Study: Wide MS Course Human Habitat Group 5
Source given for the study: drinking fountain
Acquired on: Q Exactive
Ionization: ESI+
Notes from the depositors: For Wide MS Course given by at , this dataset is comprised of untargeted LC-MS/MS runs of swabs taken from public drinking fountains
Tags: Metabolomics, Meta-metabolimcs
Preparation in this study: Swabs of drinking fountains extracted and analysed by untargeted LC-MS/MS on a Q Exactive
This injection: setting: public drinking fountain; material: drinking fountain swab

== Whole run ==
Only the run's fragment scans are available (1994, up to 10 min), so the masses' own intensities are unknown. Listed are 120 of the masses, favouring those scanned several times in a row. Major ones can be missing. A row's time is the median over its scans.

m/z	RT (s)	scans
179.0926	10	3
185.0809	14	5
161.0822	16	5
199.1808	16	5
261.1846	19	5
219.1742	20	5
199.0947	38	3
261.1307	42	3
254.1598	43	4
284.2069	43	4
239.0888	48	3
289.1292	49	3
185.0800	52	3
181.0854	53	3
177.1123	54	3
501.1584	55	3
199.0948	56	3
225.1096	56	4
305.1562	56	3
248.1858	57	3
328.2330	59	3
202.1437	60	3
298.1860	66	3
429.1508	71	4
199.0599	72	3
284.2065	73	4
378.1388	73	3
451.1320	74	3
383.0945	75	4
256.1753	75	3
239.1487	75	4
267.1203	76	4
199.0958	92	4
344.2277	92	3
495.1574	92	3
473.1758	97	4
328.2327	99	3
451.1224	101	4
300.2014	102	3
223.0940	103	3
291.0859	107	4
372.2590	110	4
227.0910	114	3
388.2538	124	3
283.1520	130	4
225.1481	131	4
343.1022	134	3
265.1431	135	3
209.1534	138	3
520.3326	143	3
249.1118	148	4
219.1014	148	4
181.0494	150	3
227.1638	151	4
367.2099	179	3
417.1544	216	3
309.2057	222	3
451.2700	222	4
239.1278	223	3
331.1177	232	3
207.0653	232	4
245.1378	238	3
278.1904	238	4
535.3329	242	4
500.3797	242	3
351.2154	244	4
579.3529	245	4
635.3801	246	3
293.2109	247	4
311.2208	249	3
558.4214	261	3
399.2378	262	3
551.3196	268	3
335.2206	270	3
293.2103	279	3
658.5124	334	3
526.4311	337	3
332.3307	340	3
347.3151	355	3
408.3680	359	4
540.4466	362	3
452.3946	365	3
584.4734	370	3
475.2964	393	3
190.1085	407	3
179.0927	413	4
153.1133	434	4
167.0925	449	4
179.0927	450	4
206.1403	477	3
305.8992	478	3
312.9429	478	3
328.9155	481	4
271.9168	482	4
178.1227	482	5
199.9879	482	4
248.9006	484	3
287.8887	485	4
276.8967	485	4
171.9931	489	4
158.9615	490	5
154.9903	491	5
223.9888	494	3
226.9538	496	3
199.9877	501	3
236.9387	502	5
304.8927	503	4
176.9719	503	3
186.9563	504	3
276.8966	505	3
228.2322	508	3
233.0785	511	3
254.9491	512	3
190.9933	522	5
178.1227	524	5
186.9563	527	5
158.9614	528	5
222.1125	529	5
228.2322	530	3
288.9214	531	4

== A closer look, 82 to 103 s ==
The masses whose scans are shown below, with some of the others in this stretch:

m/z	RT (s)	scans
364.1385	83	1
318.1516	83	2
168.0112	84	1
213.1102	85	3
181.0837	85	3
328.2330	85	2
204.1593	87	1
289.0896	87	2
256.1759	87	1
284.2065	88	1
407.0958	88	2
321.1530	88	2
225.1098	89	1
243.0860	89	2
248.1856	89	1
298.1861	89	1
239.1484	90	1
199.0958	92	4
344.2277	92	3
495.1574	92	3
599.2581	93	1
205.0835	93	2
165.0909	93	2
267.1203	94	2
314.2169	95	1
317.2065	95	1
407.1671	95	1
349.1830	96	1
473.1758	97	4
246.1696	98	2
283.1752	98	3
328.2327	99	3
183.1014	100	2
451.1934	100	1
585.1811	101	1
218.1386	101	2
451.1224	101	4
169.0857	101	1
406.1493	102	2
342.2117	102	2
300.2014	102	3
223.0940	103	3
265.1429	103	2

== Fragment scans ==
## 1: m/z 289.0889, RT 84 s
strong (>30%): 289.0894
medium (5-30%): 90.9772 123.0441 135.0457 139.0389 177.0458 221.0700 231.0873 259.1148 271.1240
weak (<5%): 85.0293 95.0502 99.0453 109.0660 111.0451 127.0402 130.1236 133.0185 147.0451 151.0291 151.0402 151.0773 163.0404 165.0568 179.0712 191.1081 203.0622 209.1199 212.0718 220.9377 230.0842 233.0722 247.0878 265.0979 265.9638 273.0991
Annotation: Tentative composition C10H18NaO8+. The call may need more than this one scan.

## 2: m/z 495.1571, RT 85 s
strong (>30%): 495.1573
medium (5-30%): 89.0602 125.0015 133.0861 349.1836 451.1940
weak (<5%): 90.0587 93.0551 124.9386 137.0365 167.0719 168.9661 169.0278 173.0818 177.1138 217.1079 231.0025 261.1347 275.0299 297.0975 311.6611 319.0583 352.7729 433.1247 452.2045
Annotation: Small ions: 89.0602 C4H9O2+. No confident formula. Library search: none.

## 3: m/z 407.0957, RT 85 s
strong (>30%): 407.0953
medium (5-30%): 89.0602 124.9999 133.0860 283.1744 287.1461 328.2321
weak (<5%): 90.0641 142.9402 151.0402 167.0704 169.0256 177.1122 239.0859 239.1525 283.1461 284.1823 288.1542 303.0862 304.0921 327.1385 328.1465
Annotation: Small ions: 89.0602 C4H9O2+. No confident formula. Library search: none.

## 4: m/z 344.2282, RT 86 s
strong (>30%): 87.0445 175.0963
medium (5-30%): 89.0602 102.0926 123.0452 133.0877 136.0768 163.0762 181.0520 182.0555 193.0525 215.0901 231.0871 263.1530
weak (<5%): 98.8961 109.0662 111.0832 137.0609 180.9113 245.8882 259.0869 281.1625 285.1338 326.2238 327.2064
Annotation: Likely heptaethylene glycol, OCCOCCOCCOCCOCCOCCOCCO (C14H30O8, [M+NH4]+). This scan alone may not settle the call.
Ranked candidates for C14H30O8 [M+NH4]+: heptaethylene glycol, OCCOCCOCCOCCOCCOCCOCCO (0.77) | other (0.23)
Fragment ions: 87.0445 = C4H7O2+ | 89.0602 = C4H9O2+ (*CCOCCO) | 163.0762 = C10H11O2+ | 175.0963 = C8H15O4+

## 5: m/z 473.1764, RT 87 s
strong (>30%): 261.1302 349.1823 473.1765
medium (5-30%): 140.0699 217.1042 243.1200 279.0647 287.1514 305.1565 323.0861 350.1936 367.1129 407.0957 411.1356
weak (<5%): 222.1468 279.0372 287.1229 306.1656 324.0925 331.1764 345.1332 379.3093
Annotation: C16H35NaO12P+; most likely C16H35O12P as [M+Na]+. No structure assigned.

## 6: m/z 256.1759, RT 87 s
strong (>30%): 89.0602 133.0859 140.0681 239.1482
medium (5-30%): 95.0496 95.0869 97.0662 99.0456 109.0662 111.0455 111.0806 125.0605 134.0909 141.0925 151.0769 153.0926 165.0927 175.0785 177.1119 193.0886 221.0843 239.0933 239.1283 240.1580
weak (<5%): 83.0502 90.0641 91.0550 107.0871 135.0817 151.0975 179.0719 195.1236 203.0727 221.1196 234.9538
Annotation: Tentative composition C10H26NO6+. The call may need more than this one scan.
Ranked candidates for C10H22O6 [M+NH4]+: pentaethylene glycol, OCCOCCOCCOCCOCCO (0.23) | other (0.77)
Fragment ions: 89.0602 = C4H9O2+ | 91.0550 = C7H7+ | 95.0496 = C6H7O+ | 111.0806 = C7H11O+ | 125.0605 = C7H9O2+ | 177.1119 = C8H17O4+ | 195.1236 = C8H19O5+ loss of C2H7NO | 239.1482 = C10H23O6+ loss of NH3

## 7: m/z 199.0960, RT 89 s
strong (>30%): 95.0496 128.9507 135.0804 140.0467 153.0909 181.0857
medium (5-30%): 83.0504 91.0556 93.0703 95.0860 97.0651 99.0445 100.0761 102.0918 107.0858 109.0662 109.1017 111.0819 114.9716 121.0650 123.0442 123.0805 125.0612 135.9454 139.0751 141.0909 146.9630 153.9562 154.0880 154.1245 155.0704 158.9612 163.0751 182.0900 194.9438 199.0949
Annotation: C10H15O4+; most likely C10H14O4 as [M+H]+. No structure assigned. This scan alone may not settle the call.
Fragment ions: 93.0703 = C7H9+ loss of C3H6O4 | 95.0496 = C6H7O+ loss of C4H8O3 | 95.0860 = C7H11+ loss of C3H4O4 | 97.0651 = C6H9O+ loss of C4H6O3 | 99.0445 = C5H7O2+ loss of C5H8O2 | 107.0858 = C8H11+ loss of C2H4O4 | 109.1017 = C8H13+ loss of C2H2O4 | 121.0650 = C8H9O+ loss of C2H6O3 | 123.0442 = C7H7O2+ loss of C3H8O2 | 123.0805 = C8H11O+ loss of C2H4O3 | 135.0804 = C9H11O+ loss of CH2O2 + H2O | 139.0751 = C8H11O2+ loss of C2H4O2 | 140.0467 = C7H8O3+• | 141.0909 = C8H13O2+ loss of C2H2O2 | 153.0909 = C9H13O2+ loss of CH2O2 | 155.0704 = C8H11O3+ loss of C2H4O | 163.0751 = C10H11O2+ loss of 2 H2O | 181.0857 = C10H13O3+ loss of H2O | 199.0949 = C10H15O4+ precursor

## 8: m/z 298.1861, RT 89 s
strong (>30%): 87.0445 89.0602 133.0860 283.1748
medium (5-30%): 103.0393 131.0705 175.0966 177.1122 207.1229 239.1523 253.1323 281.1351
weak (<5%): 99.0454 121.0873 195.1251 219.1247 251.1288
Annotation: C12H28NO7+; most likely C12H24O7 as [M+NH4]+. No structure assigned.
Fragment ions: 87.0445 = C4H7O2+ | 89.0602 = C4H9O2+ | 103.0393 = C4H7O3+ | 131.0705 = C6H11O3+ | 177.1122 = C8H17O4+ loss of C4H11NO3 | 207.1229 = C9H19O5+ loss of C3H9NO2

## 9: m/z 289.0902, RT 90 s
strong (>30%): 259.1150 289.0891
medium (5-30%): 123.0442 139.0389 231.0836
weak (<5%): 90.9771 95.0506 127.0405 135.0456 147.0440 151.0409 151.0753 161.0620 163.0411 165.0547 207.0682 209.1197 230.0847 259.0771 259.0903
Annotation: Small ions: 139.0389 C7H7O3+, 123.0442 C7H7O2+. No confident formula. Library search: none.

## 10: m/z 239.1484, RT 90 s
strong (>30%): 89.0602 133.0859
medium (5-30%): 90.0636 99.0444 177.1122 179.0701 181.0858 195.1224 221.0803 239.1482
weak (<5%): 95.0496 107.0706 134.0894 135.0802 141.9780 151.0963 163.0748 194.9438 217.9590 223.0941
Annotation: Likely pentaethylene glycol, OCCOCCOCCOCCOCCO (C10H22O6, [M+H]+).
Ranked candidates for C10H22O6 [M+H]+: pentaethylene glycol, OCCOCCOCCOCCOCCO (0.77) | other (0.23)
Fragment ions: 89.0602 = C4H9O2+ (*CCOCCO) | 95.0496 = C6H7O+ | 99.0444 = C5H7O2+ | 151.0963 = C6H15O4+ (*OCCOCCOCCO) | 177.1122 = C8H17O4+ (*CCOCCOCCOCCO) | 195.1224 = C8H19O5+ loss of C2H4O | 239.1482 = C10H23O6+ precursor

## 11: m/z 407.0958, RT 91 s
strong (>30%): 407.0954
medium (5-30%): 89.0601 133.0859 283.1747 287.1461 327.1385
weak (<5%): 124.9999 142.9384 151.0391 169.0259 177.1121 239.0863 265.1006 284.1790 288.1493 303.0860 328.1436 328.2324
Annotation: Small ions: 89.0601 C4H9O2+. No confident formula. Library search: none.

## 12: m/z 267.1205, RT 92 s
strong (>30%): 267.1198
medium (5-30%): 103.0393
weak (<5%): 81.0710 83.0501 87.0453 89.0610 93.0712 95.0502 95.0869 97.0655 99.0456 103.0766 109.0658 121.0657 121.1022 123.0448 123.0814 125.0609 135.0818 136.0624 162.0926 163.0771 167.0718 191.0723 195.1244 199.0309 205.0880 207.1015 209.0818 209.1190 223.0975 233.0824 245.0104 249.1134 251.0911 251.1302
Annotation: Tentative composition C12H20NaO5+. This scan alone may not settle the call.

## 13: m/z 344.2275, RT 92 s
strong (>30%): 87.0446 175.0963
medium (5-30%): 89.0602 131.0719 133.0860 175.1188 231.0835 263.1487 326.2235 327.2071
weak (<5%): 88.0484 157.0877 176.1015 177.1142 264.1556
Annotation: Likely heptaethylene glycol, OCCOCCOCCOCCOCCOCCOCCO (C14H30O8, [M+NH4]+).
Ranked candidates for C14H30O8 [M+NH4]+: heptaethylene glycol, OCCOCCOCCOCCOCCOCCOCCO (0.83) | other (0.17)
Fragment ions: 87.0446 = C4H7O2+ | 89.0602 = C4H9O2+ (*CCOCCO) | 175.0963 = C8H15O4+ | 263.1487 = C12H23O6+

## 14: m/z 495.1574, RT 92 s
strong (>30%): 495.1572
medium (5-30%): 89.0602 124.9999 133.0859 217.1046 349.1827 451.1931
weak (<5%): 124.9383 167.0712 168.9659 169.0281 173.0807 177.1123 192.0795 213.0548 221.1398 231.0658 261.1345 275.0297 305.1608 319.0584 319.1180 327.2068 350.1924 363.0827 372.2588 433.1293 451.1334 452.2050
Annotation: Appears at about the same time as scan 5, and together they fit one molecule, C16H35O12P, as [M+Na]+ there and [M+2Na-H]+ here. Going by this scan only: Small ions: 89.0602 C4H9O2+. No confident formula. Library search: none.

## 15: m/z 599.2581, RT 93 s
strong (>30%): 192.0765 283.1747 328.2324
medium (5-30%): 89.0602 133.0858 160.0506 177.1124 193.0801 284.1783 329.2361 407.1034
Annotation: Small ions: 89.0602 C4H9O2+. No confident formula. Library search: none.

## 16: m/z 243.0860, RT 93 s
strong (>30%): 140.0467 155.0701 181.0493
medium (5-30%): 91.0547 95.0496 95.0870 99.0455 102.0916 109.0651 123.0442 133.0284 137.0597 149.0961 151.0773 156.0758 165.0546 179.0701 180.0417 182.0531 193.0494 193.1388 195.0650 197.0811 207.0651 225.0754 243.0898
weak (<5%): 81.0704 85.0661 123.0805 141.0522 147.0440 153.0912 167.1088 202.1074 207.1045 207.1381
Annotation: C11H15O6+; most likely C11H14O6 as [M+H]+. No structure assigned.
Ranked candidates for C11H14O6 [M+H]+: 2,3-dihydroxy-1-(4-hydroxy-3,5-dimethoxyphenyl)propan-1-one, COc1cc(C(=O)C(O)CO)cc(OC)c1O (0.48) | methyl 2-hydroxy-2-(4-hydroxy-3,5-dimethoxyphenyl)acetate, COC(=O)C(O)c1cc(OC)c(O)c(OC)c1 (0.04) | other (0.48)
Fragment ions: 81.0704 = C6H9+ loss of C5H6O6 | 91.0547 = C7H7+ loss of C4H8O6 | 95.0496 = C6H7O+ loss of C5H8O5 | 109.0651 = C7H9O+ loss of C4H6O5 | 123.0442 = C7H7O2+ loss of C4H8O4 | 123.0805 = C8H11O+ loss of C3H4O5 | 133.0284 = C8H5O2+ | 137.0597 = C8H9O2+ loss of C3H6O4 | 140.0467 = C7H8O3+• | 147.0440 = C9H7O2+ | 153.0912 = C9H13O2+ loss of C2H2O4 | 155.0701 = C8H11O3+ loss of C3H4O3 | 165.0546 = C9H9O3+ loss of C2H6O3 | 179.0701 = C10H11O3+ loss of CH2O2 + H2O | 181.0493 = C9H9O4+ loss of C2H6O2 | 193.0494 = C10H9O4+ | 195.0650 = C10H11O4+ loss of CH4O2 | 197.0811 = C10H13O4+ loss of CH2O2 | 207.0651 = C11H11O4+ loss of 2 H2O | 225.0754 = C11H13O5+ loss of H2O

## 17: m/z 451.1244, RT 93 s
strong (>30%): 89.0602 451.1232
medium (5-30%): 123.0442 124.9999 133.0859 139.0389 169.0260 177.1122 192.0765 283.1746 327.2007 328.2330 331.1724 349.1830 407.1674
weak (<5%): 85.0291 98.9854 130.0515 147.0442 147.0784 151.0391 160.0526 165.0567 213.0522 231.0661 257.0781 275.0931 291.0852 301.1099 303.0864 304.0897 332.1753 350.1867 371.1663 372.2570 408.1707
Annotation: Small ions: 139.0389 C7H7O3+, 123.0442 C7H7O2+, 89.0602 C4H9O2+, 85.0291 C4H5O2+. No confident formula. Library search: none.

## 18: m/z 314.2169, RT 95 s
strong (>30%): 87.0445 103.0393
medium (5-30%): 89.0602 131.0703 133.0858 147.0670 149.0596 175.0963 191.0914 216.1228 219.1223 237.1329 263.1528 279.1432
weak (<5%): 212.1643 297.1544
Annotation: Tentative composition C13H32NO7+. The call may need more than this one scan.
Ranked candidates for C13H28O7 [M+NH4]+: hexaethylene glycol monomethyl ether, COCCOCCOCCOCCOCCOCCO (0.21) | OCCCOCCOCCOCCOCCOCCO (0.04) | other (0.75)
Fragment ions: 87.0445 = C4H7O2+ | 89.0602 = C4H9O2+ | 103.0393 = C4H7O3+ | 131.0703 = C6H11O3+ | 149.0596 = C9H9O2+ | 216.1228 = C10H18NO4+ | 219.1223 = C10H19O5+ | 237.1329 = C10H21O6+

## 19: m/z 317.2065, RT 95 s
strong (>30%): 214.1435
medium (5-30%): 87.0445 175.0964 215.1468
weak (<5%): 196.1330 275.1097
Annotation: Formula candidates: C15H29N2O5+ 0.70. If right, neutral C15H28N2O5, [M+H]+. Assuming C15H29N2O5+: fragment formulas: 214.1435 C11H20NO3+, 196.1330 C11H18NO2+, 175.0964 C8H15O4+, 87.0445 C4H7O2+. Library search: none.

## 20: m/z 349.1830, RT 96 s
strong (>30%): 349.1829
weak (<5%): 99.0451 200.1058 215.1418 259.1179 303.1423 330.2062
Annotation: Comes out with scan 4, and together they fit one molecule, C14H30O8, as [M+NH4]+ there and [M+Na]+ here. So this ion is probably C14H30NaO8+.

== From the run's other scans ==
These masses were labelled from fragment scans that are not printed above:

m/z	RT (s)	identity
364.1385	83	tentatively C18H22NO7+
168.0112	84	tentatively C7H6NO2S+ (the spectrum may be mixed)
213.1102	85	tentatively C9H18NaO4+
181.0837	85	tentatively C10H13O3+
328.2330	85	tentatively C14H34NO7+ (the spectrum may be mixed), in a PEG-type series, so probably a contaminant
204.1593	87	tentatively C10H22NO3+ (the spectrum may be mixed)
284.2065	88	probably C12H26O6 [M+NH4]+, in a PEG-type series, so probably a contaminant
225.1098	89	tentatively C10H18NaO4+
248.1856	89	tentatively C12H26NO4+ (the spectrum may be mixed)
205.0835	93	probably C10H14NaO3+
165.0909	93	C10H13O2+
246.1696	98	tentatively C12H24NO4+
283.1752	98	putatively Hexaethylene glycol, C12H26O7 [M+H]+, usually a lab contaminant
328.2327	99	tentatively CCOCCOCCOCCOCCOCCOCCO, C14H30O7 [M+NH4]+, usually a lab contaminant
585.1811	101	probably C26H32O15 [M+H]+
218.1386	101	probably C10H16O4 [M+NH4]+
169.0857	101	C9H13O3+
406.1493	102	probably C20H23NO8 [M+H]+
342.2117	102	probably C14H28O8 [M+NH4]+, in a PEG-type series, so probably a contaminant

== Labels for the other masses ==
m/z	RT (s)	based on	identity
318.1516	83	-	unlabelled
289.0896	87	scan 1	tentatively C10H18NaO8+
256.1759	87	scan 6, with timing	probably [M+NH4]+ of the molecule that gives 239.1484 (likely pentaethylene glycol), usually a lab contaminant
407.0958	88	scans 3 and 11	unlabelled
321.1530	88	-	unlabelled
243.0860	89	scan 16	probably C11H14O6 [M+H]+
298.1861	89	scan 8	probably C12H24O7 [M+NH4]+, in a PEG-type series, so probably a contaminant
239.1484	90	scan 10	likely pentaethylene glycol, C10H22O6 [M+H]+, usually a lab contaminant
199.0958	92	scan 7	probably C10H14O4 [M+H]+
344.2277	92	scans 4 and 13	likely heptaethylene glycol, C14H30O8 [M+NH4]+, usually a lab contaminant
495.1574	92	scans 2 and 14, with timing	probably [M+2Na-H]+ of the molecule that gives 473.1758 (C16H35O12P)
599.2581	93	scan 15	unlabelled
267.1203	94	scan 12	tentatively C12H20NaO5+
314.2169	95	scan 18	tentatively C13H32NO7+
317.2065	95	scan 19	unlabelled
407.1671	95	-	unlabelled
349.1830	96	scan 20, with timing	probably [M+Na]+ of the molecule that gives 344.2277 (likely heptaethylene glycol), usually a lab contaminant
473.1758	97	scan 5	probably C16H35O12P [M+Na]+
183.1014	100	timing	probably [M+H-H2O]+ of the molecule that gives 218.1386 (C10H16O4)
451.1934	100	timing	probably [M+H]+ of the molecule that gives 473.1758 (C16H35O12P)
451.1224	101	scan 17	unlabelled
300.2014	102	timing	probably [M+NH4]+ of the molecule that gives 283.1752 (putatively Hexaethylene glycol), usually a lab contaminant
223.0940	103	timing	probably [M+Na]+ of the molecule that gives 218.1386 (C10H16O4)
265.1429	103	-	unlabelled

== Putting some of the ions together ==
- At 90 s, 2 masses probably come from one molecule, likely pentaethylene glycol (C10H22O6), usually a lab contaminant: 239.1484 [M+H]+ and 256.1759 [M+NH4]+.
- At 92 s, 2 masses probably come from one molecule, likely heptaethylene glycol (C14H30O8), usually a lab contaminant: 344.2277 [M+NH4]+ and 349.1830 [M+Na]+.
- At 97 s, 3 masses probably come from one molecule, C16H35O12P: 473.1758 [M+Na]+, 451.1934 [M+H]+ and 495.1574 [M+2Na-H]+.
- At 98 s, 2 masses probably come from one molecule, putatively Hexaethylene glycol (C12H26O7), usually a lab contaminant: 283.1752 [M+H]+ and 300.2014 [M+NH4]+.
- At 101 s, 3 masses probably come from one molecule, C10H16O4: 218.1386 [M+NH4]+, 223.0940 [M+Na]+ and 183.1014 [M+H-H2O]+.